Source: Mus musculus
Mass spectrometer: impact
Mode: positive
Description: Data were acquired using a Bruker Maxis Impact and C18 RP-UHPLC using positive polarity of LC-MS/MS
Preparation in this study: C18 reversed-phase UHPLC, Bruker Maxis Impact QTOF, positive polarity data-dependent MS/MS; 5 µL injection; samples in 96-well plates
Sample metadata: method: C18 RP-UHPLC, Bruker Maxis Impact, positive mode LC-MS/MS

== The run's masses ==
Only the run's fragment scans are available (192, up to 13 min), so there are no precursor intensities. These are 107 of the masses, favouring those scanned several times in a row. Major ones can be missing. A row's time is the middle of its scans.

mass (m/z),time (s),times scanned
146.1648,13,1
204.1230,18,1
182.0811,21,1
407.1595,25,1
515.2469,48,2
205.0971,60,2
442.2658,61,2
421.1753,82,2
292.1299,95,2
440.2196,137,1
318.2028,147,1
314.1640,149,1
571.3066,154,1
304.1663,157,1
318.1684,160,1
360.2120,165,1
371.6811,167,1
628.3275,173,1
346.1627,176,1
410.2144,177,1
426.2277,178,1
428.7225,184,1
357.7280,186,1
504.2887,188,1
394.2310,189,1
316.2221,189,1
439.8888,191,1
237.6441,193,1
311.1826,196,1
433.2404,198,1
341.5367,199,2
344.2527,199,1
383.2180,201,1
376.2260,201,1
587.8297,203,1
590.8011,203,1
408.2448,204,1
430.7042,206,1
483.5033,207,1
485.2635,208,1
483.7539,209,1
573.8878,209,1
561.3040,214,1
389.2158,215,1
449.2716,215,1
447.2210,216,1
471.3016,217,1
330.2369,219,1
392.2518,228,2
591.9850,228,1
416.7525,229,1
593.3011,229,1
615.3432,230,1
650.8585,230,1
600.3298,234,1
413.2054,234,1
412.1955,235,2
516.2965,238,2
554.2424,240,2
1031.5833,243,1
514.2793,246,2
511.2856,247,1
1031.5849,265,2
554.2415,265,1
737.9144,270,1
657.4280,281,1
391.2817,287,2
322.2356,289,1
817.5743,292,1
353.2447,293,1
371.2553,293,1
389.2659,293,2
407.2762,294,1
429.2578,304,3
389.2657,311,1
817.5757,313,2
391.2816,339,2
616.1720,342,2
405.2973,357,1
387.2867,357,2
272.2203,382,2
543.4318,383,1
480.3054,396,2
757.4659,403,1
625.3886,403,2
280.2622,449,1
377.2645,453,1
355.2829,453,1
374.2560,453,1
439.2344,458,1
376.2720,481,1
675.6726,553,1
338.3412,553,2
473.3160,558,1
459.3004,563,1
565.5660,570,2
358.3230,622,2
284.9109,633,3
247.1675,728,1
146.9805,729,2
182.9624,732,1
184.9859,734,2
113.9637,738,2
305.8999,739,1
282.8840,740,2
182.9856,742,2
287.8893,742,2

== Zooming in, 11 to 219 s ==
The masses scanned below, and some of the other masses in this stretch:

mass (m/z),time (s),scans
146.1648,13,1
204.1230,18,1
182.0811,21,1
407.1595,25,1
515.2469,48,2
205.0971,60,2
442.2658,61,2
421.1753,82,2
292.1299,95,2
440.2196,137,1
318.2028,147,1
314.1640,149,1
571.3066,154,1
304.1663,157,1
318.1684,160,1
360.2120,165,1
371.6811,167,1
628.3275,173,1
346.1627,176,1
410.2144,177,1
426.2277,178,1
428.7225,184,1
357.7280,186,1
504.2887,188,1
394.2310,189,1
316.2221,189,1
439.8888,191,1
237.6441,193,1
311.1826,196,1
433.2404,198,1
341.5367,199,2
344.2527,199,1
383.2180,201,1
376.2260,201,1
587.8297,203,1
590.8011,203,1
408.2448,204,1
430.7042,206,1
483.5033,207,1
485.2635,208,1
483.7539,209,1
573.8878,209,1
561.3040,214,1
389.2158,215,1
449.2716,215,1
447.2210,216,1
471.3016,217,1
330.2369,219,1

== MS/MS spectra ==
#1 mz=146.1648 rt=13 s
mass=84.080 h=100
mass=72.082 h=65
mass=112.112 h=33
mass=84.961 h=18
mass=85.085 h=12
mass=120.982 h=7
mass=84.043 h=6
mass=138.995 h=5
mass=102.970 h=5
Unassigned.

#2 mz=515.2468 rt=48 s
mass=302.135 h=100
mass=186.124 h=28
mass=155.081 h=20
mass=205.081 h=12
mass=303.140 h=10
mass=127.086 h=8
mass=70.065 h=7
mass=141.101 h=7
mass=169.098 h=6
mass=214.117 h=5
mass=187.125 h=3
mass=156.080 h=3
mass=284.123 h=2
Fragments with one fitting formula: 141.101 C7H13N2O+, 127.086 C6H11N2O+, 70.065 C4H8N+.

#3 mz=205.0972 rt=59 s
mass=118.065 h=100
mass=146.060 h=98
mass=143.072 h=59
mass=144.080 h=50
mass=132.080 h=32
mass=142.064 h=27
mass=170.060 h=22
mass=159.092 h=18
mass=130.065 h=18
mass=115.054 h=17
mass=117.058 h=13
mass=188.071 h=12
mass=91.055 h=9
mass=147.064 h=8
Ion C11H13N2O2+, likely [M+H]+ of C11H12N2O2; structure open.
Possible structures for C11H12N2O2 [M+H]+ (probability):
- Tryptophan, NC(Cc1c[nH]c2ccccc12)C(=O)O (0.22)
- other (0.78)
Assigned peaks:
- 144.080 = C10H10N+ (CH3NO2 lost)
- 143.072 = C10H9N+•
- 142.064 = C10H8N+ (CH5NO2 lost)
- 132.080 = C9H10N+ (C2H3NO2 lost)
- 118.065 = C8H8N+ (C3H5NO2 lost)
- 115.054 = C9H7+ (C2H6N2O2 lost)

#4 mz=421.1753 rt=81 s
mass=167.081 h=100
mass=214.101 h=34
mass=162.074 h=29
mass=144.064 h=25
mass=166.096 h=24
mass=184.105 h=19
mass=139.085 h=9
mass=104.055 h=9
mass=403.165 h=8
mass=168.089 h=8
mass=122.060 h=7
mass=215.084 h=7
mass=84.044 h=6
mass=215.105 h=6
Ion C16H29N4O7S+, likely [M+H]+ of C16H28N4O7S; structure open.

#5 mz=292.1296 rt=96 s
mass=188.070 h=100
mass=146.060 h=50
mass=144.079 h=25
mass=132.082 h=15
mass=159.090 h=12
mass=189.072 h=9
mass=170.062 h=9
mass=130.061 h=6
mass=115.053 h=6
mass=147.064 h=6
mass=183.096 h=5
Fragments with one fitting formula: 159.090 C10H11N2+, 144.079 C10H10N+, 115.053 C9H7+.

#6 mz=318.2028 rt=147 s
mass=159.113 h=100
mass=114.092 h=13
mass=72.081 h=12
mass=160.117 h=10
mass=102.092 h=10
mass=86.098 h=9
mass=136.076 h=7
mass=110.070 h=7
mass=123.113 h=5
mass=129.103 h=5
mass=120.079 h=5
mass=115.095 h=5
Fragments with one fitting formula: 120.079 C8H10N+, 110.070 C5H8N3+, 72.081 C4H10N+.

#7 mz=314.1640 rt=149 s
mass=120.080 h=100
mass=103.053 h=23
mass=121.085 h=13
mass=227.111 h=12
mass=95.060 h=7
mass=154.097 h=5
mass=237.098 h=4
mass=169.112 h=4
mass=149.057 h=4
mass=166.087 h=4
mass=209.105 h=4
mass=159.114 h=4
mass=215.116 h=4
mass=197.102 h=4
Fragments with one fitting formula: 120.080 C8H10N+, 103.053 C8H7+, 95.060 C5H7N2+. Possible markers: 120.080 (phenylalanine immonium).

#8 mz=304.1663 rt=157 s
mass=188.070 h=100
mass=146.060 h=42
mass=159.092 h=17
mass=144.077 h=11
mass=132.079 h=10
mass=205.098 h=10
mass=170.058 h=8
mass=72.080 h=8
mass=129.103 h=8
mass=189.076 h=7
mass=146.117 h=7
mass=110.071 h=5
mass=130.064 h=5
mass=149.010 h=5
Fragments with one fitting formula: 146.117 C7H16NO2+, 132.079 C9H10N+, 130.064 C9H8N+, 72.080 C4H10N+.

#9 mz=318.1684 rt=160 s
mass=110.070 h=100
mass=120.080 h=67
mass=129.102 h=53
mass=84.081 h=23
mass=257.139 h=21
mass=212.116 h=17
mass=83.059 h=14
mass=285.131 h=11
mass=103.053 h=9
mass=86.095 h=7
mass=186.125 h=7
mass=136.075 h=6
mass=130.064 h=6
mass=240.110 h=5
Best ion formula, uncertain: C18H24NO4+. Another ion of the same compound would help confirm this. Some main peaks are unassigned, so the spectrum may be mixed.

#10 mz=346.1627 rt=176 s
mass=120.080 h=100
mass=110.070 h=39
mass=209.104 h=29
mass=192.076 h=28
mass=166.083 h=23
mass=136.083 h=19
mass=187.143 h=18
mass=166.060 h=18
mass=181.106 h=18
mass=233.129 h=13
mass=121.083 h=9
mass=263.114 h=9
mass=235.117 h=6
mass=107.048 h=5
Fragments with one fitting formula: 120.080 C8H10N+, 110.070 C5H8N3+. Possible markers: 120.080 (phenylalanine immonium), 110.070 (histidine immonium).

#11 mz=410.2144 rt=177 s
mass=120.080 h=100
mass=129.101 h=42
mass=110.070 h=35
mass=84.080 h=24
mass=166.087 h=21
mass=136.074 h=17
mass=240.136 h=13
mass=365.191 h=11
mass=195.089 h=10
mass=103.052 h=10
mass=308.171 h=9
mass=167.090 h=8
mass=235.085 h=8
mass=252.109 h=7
Fragments with one fitting formula: 129.101 C6H13N2O+, 120.080 C8H10N+, 110.070 C5H8N3+, 84.080 C5H10N+. Possible markers: 120.080 (phenylalanine immonium), 110.070 (histidine immonium), 84.080 (lysine or pipecolate immonium).

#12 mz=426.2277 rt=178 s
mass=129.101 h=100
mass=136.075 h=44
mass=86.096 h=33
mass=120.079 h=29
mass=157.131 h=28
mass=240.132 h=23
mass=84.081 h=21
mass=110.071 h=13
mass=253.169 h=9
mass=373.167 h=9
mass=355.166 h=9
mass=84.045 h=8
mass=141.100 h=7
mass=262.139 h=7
Fragments with one fitting formula: 136.075 C8H10NO+, 129.101 C6H13N2O+, 120.079 C8H10N+, 86.096 C5H12N+, 84.045 C4H6NO+. Possible markers: 136.075 (tyrosine immonium), 120.079 (phenylalanine immonium), 86.096 (leucine or isoleucine immonium).

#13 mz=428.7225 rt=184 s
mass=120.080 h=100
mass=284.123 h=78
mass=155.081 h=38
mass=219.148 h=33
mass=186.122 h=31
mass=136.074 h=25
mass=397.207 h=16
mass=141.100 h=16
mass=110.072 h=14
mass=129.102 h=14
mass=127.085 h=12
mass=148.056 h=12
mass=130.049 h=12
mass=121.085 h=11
Fragments with one fitting formula: 130.049 C5H8NO3+, 129.102 C6H13N2O+, 120.080 C8H10N+. Possible markers: 120.080 (phenylalanine immonium).

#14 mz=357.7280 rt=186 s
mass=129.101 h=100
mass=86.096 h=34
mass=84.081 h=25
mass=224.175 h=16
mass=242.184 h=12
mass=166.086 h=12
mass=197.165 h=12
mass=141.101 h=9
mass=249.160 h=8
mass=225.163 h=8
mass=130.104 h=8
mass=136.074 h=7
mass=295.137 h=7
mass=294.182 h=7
Fragments with one fitting formula: 129.101 C6H13N2O+, 86.096 C5H12N+, 84.081 C5H10N+. Possible markers: 86.096 (leucine or isoleucine immonium), 84.081 (lysine or pipecolate immonium).

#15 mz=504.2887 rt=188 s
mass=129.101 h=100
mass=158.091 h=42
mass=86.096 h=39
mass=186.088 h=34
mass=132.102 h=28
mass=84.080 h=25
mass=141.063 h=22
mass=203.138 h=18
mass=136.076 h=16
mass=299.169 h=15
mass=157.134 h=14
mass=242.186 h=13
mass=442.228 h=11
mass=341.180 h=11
Fragments with one fitting formula: 158.091 C6H12N3O2+, 86.096 C5H12N+, 84.080 C5H10N+. Possible markers: 86.096 (leucine or isoleucine immonium), 84.080 (lysine or pipecolate immonium).

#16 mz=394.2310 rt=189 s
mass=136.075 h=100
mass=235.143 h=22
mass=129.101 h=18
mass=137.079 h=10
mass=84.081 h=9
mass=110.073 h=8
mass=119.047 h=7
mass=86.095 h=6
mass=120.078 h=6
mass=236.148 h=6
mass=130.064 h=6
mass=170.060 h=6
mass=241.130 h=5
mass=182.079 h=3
Ion C20H32N3O5+, likely [M+H]+ of C20H31N3O5; structure open.
Possible structures for C20H31N3O5 [M+H]+ (probability):
- Tyr-Val-Ile, CCC(C)C(NC(=O)C(NC(=O)C(N)Cc1ccc(O)cc1)C(C)C)C(=O)O (0.08)
- Tyr-Val-Leu, CC(C)CC(NC(=O)C(NC(=O)C(N)Cc1ccc(O)cc1)C(C)C)C(=O)O (0.07)
- other (0.85)
Assigned peaks:
- 235.143 = C13H19N2O2+
- 136.075 = C8H10NO+
- 130.064 = C9H8N+
- 129.101 = C6H13N2O+
- 86.095 = C5H12N+

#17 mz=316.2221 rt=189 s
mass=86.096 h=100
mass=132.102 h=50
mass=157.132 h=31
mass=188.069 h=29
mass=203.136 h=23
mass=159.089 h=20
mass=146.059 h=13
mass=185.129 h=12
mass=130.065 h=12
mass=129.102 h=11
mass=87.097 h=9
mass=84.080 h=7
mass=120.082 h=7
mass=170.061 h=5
Best ion formula, uncertain: C15H30N3O4+. A better scan would help confirm this.
Assigned peaks:
- 157.132 = C8H17N2O+
- 146.059 = C9H8NO+
- 132.102 = C6H14NO2+
- 130.065 = C9H8N+
- 129.102 = C6H13N2O+
- 86.096 = C5H12N+
- 84.080 = C5H10N+

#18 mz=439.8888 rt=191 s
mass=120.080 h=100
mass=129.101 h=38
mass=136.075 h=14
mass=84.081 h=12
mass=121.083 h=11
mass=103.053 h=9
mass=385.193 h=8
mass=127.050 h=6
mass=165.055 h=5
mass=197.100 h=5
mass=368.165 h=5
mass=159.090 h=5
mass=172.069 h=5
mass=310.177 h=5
Fragments with one fitting formula: 159.090 C10H11N2+, 136.075 C8H10NO+, 120.080 C8H10N+, 103.053 C8H7+, 84.081 C5H10N+. Possible markers: 120.080 (phenylalanine immonium).

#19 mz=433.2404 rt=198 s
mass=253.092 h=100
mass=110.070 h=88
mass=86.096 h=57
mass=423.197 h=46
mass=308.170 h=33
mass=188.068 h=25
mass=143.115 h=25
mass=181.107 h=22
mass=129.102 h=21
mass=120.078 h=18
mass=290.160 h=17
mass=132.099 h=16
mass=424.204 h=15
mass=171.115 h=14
Fragments with one fitting formula: 171.115 C13H15+, 129.102 C6H13N2O+, 110.070 C5H8N3+, 86.096 C5H12N+. Possible markers: 110.070 (histidine immonium), 86.096 (leucine or isoleucine immonium).

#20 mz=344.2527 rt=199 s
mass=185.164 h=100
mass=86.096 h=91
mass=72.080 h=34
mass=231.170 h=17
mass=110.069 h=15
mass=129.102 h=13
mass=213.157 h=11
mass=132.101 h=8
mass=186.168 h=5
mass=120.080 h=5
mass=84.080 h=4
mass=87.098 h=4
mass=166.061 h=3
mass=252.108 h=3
Ion C17H34N3O4+, likely [M+H]+ of C17H33N3O4; structure open.
Possible structures for C17H33N3O4 [M+H]+ (probability):
- Val-Ile-Ile, CCC(C)C(NC(=O)C(NC(=O)C(N)C(C)C)C(C)CC)C(=O)O (0.06)
- Val-Ile-Leu, CCC(C)C(NC(=O)C(N)C(C)C)C(=O)NC(CC(C)C)C(=O)O (0.04)
- Val-Leu-Ile, CCC(C)C(NC(=O)C(CC(C)C)NC(=O)C(N)C(C)C)C(=O)O (0.03)
- other (0.87)
Assigned peaks:
- 185.164 = C10H21N2O+
- 132.101 = C6H14NO2+
- 129.102 = C6H13N2O+
- 120.080 = C8H10N+
- 86.096 = C5H12N+
- 84.080 = C5H10N+
- 72.080 = C4H10N+

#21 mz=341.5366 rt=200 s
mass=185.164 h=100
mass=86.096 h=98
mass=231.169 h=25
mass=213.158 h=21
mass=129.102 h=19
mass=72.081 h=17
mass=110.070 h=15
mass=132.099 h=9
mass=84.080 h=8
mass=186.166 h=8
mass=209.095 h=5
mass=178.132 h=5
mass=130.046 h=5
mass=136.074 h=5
Fragments with one fitting formula: 129.102 C6H13N2O+, 110.070 C5H8N3+, 86.096 C5H12N+, 84.080 C5H10N+, 72.081 C4H10N+. Possible markers: 86.096 (leucine or isoleucine immonium).

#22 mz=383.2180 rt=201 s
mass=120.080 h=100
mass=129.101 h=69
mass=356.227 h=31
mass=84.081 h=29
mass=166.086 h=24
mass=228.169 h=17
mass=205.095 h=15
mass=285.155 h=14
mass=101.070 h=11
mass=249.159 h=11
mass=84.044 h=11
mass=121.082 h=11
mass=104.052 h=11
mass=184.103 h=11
Fragments with one fitting formula: 129.101 C6H13N2O+, 120.080 C8H10N+, 101.070 C4H9N2O+, 84.081 C5H10N+, 84.044 C4H6NO+. Possible markers: 120.080 (phenylalanine immonium), 84.081 (lysine or pipecolate immonium).

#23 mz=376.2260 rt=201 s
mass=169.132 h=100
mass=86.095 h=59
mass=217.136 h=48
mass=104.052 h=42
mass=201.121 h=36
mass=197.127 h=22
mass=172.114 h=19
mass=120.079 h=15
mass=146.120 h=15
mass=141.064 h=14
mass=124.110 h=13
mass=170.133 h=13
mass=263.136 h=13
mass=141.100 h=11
Tentatively Met-Leu-Leu, CSCCC(N)C(=O)NC(CC(C)C)C(=O)NC(CC(C)C)C(=O)O or a related isomer (C17H33N3O4S, [M+H]+).
Assigned peaks:
- 217.136 = C10H21N2OS+
- 201.121 = C9H17N2O3+
- 197.127 = C10H17N2O2+
- 172.114 = C9H18NS+
- 169.132 = C9H17N2O+
- 141.100 = C7H13N2O+
- 141.064 = C6H9N2O2+
- 120.079 = C8H10N+
- 104.052 = C4H10NS+
- 86.095 = C5H12N+

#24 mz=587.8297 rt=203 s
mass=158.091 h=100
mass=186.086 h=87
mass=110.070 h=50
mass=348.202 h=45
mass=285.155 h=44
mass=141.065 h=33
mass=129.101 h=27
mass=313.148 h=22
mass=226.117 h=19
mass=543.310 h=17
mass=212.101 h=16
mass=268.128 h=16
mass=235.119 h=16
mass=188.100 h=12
Fragments with one fitting formula: 141.065 C6H9N2O2+.

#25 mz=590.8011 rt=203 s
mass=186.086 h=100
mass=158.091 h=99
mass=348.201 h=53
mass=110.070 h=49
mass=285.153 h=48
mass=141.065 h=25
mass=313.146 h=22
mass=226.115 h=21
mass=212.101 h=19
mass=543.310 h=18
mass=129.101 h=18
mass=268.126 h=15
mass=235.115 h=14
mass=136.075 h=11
Fragments with one fitting formula: 158.091 C6H12N3O2+, 141.065 C6H9N2O2+, 136.075 C8H10NO+, 110.070 C5H8N3+. Possible markers: 110.070 (histidine immonium).

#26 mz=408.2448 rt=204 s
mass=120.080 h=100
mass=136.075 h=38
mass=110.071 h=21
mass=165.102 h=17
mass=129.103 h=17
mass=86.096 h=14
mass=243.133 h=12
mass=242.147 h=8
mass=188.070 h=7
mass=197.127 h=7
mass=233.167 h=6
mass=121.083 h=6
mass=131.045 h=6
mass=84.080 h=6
Ion C21H34N3O5+, likely [M+H]+ of C21H33N3O5; structure open. A better scan would help confirm this.
Possible structures for C21H33N3O5 [M+H]+ (probability):
- Tyr-Leu-Leu, CC(C)CC(NC(=O)C(CC(C)C)NC(=O)C(N)Cc1ccc(O)cc1)C(=O)O (0.13)
- Neurotensin 11-13, CCC(C)C(NC(=O)C(N)Cc1ccc(O)cc1)C(=O)NC(CC(C)C)C(=O)O (0.04)
- Tyr-Leu-Ile, CCC(C)C(NC(=O)C(CC(C)C)NC(=O)C(N)Cc1ccc(O)cc1)C(=O)O (0.03)
- other (0.80)
Assigned peaks:
- 243.133 = C11H19N2O4+
- 242.147 = C11H20N3O3+
- 197.127 = C10H17N2O2+
- 188.070 = C11H10NO2+
- 136.075 = C8H10NO+
- 120.080 = C8H10N+
- 110.071 = C5H8N3+
- 86.096 = C5H12N+
- 84.080 = C5H10N+

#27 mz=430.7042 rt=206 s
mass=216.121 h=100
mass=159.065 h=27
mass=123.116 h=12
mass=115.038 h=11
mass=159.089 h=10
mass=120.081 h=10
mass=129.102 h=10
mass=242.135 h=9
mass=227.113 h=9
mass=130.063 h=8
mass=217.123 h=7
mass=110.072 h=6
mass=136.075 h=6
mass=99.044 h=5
Fragments with one fitting formula: 136.075 C8H10NO+, 130.063 C9H8N+, 129.102 C6H13N2O+, 123.116 C9H15+, 115.038 C5H7O3+, 99.044 C5H7O2+.

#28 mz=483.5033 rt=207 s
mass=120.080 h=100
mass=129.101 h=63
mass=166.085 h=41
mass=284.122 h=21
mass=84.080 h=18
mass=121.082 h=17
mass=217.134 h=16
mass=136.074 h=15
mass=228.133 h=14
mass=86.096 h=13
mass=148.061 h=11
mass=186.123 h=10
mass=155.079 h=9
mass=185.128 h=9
Fragments with one fitting formula: 120.080 C8H10N+, 86.096 C5H12N+, 84.080 C5H10N+. Possible markers: 120.080 (phenylalanine immonium), 84.080 (lysine or pipecolate immonium).

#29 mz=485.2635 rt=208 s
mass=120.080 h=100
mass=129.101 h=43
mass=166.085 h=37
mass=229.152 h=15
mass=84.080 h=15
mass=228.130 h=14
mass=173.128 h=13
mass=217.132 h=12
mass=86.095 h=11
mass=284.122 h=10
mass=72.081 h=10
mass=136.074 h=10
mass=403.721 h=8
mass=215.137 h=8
Fragments with one fitting formula: 120.080 C8H10N+, 86.095 C5H12N+, 84.080 C5H10N+, 72.081 C4H10N+. Possible markers: 120.080 (phenylalanine immonium).

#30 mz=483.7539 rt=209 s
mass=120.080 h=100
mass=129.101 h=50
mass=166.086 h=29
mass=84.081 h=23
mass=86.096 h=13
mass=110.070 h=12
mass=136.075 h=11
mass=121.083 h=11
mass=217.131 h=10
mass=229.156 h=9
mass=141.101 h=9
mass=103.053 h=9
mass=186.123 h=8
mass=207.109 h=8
Fragments with one fitting formula: 166.086 C9H12NO2+, 141.101 C7H13N2O+, 136.075 C8H10NO+, 120.080 C8H10N+, 110.070 C5H8N3+, 103.053 C8H7+, 86.096 C5H12N+, 84.081 C5H10N+. Possible markers: 120.080 (phenylalanine immonium), 84.081 (lysine or pipecolate immonium).

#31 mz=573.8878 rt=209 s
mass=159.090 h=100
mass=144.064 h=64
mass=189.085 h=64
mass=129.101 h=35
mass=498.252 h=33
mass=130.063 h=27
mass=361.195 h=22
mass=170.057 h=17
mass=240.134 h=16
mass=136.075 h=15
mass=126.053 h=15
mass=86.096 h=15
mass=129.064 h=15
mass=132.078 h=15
Fragments with one fitting formula: 159.090 C10H11N2+, 144.064 C6H10NO3+, 136.075 C8H10NO+, 130.063 C9H8N+, 86.096 C5H12N+. Possible markers: 159.090 (tryptophan immonium), 136.075 (tyrosine immonium), 130.063 (indole methylene).

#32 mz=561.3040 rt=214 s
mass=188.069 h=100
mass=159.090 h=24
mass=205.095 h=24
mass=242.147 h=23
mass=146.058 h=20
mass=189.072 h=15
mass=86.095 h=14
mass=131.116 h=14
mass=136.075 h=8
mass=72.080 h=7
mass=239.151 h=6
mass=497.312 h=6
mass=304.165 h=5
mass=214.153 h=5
Fragments with one fitting formula: 86.095 C5H12N+, 72.080 C4H10N+.

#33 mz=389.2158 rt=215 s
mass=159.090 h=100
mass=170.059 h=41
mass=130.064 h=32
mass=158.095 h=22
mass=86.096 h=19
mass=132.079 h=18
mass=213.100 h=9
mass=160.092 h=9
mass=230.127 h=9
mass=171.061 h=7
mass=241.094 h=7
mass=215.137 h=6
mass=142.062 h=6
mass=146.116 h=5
Tentatively CC(C)CC(NC(=O)C(C)NC(=O)C(N)Cc1c[nH]c2ccccc12)C(=O)O or a related isomer (C20H28N4O4, [M+H]+).
Possible structures for C20H28N4O4 [M+H]+ (probability):
- CC(C)CC(NC(=O)C(C)NC(=O)C(N)Cc1c[nH]c2ccccc12)C(=O)O (0.15)
- CCC(C)C(NC(=O)C(C)NC(=O)C(N)Cc1c[nH]c2ccccc12)C(=O)O (0.08)
- other (0.77)
Assigned peaks:
- 230.127 = C13H16N3O+
- 215.137 = C10H19N2O3+
- 213.100 = C13H13N2O+
- 170.059 = C11H8NO+
- 159.090 = C10H11N2+
- 158.095 = C11H12N+
- 146.116 = C7H16NO2+
- 132.079 = C9H10N+
- 130.064 = C9H8N+
- 86.096 = C5H12N+

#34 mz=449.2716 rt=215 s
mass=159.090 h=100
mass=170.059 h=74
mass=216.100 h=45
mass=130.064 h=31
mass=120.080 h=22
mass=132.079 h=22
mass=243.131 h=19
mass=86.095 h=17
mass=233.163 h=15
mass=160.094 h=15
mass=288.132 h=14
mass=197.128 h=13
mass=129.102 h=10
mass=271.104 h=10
Best ion formula, uncertain: C23H37N4O5+. A better scan would help confirm this.
Assigned peaks:
- 288.132 = C15H18N3O3+
- 243.131 = C11H19N2O4+
- 233.163 = C14H21N2O+
- 216.100 = C13H14NO2+
- 170.059 = C11H8NO+
- 159.090 = C10H11N2+
- 132.079 = C9H10N+
- 130.064 = C9H8N+
- 129.102 = C6H13N2O+
- 120.080 = C8H10N+
- 86.095 = C5H12N+

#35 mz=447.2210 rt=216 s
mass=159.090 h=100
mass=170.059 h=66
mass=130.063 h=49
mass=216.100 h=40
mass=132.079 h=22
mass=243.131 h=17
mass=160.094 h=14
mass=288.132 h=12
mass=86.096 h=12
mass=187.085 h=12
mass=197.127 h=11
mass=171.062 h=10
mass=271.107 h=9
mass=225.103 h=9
Ion C22H31N4O6+, likely [M+H]+ of C22H30N4O6; structure open.
Possible structures for C22H30N4O6 [M+H]+ (probability):
- CC(C)CC(NC(=O)C(CCC(=O)O)NC(=O)C(N)Cc1c[nH]c2ccccc12)C(=O)O (0.13)
- CCC(C)C(NC(=O)C(CCC(=O)O)NC(=O)C(N)Cc1c[nH]c2ccccc12)C(=O)O (0.07)
- other (0.80)
Assigned peaks:
- 288.132 = C15H18N3O3+
- 271.107 = C15H15N2O3+
- 243.131 = C11H19N2O4+
- 216.100 = C13H14NO2+
- 197.127 = C10H17N2O2+
- 187.085 = C11H11N2O+
- 170.059 = C11H8NO+
- 159.090 = C10H11N2+
- 132.079 = C9H10N+
- 130.063 = C9H8N+
- 86.096 = C5H12N+

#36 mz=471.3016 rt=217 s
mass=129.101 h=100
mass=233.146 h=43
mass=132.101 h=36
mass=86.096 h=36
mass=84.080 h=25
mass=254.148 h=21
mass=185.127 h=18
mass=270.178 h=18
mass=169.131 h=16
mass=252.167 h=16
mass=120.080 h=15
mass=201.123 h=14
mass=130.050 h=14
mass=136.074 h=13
Fragments with one fitting formula: 132.101 C6H14NO2+, 130.050 C5H8NO3+, 120.080 C8H10N+, 86.096 C5H12N+, 84.080 C5H10N+. Possible markers: 86.096 (leucine or isoleucine immonium), 84.080 (lysine or pipecolate immonium).

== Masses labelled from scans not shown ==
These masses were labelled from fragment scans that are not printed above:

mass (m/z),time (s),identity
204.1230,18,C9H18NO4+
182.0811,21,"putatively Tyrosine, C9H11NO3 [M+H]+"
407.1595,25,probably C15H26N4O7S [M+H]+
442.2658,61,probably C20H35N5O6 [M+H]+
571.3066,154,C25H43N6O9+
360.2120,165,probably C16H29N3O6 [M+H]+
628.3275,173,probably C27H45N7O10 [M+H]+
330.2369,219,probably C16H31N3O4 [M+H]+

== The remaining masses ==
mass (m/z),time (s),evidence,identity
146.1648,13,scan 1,unknown
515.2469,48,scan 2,unknown
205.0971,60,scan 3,probably C11H12N2O2 [M+H]+
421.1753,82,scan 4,probably C16H28N4O7S [M+H]+
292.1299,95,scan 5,unknown
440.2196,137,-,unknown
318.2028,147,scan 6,unknown
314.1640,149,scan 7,unknown
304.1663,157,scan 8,unknown
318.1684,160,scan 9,tentatively C18H24NO4+ (the spectrum may be mixed)
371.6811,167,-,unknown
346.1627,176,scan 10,unknown
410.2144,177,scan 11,unknown
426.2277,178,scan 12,unknown
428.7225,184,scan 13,unknown
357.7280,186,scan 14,unknown
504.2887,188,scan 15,unknown
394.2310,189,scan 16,probably C20H31N3O5 [M+H]+
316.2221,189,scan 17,tentatively C15H30N3O4+
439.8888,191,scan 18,unknown
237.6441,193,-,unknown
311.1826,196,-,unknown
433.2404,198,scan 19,unknown
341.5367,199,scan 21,unknown
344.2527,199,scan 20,probably C17H33N3O4 [M+H]+
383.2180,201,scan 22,unknown
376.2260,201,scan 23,"tentatively Met-Leu-Leu or an isomer, C17H33N3O4S [M+H]+"
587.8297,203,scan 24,unknown
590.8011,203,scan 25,unknown
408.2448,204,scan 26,probably C21H33N3O5 [M+H]+
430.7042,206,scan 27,unknown
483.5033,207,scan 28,unknown
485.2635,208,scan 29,unknown
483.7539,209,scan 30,unknown
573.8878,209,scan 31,unknown
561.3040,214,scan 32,unknown
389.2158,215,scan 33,"tentatively CC(C)CC(NC(=O)C(C)NC(=O)C(N)Cc1c[nH]c2ccccc12)C(=O)O or an isomer, C20H28N4O4 [M+H]+"
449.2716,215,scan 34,tentatively C23H37N4O5+
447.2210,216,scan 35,probably C22H30N4O6 [M+H]+
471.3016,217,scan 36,unknown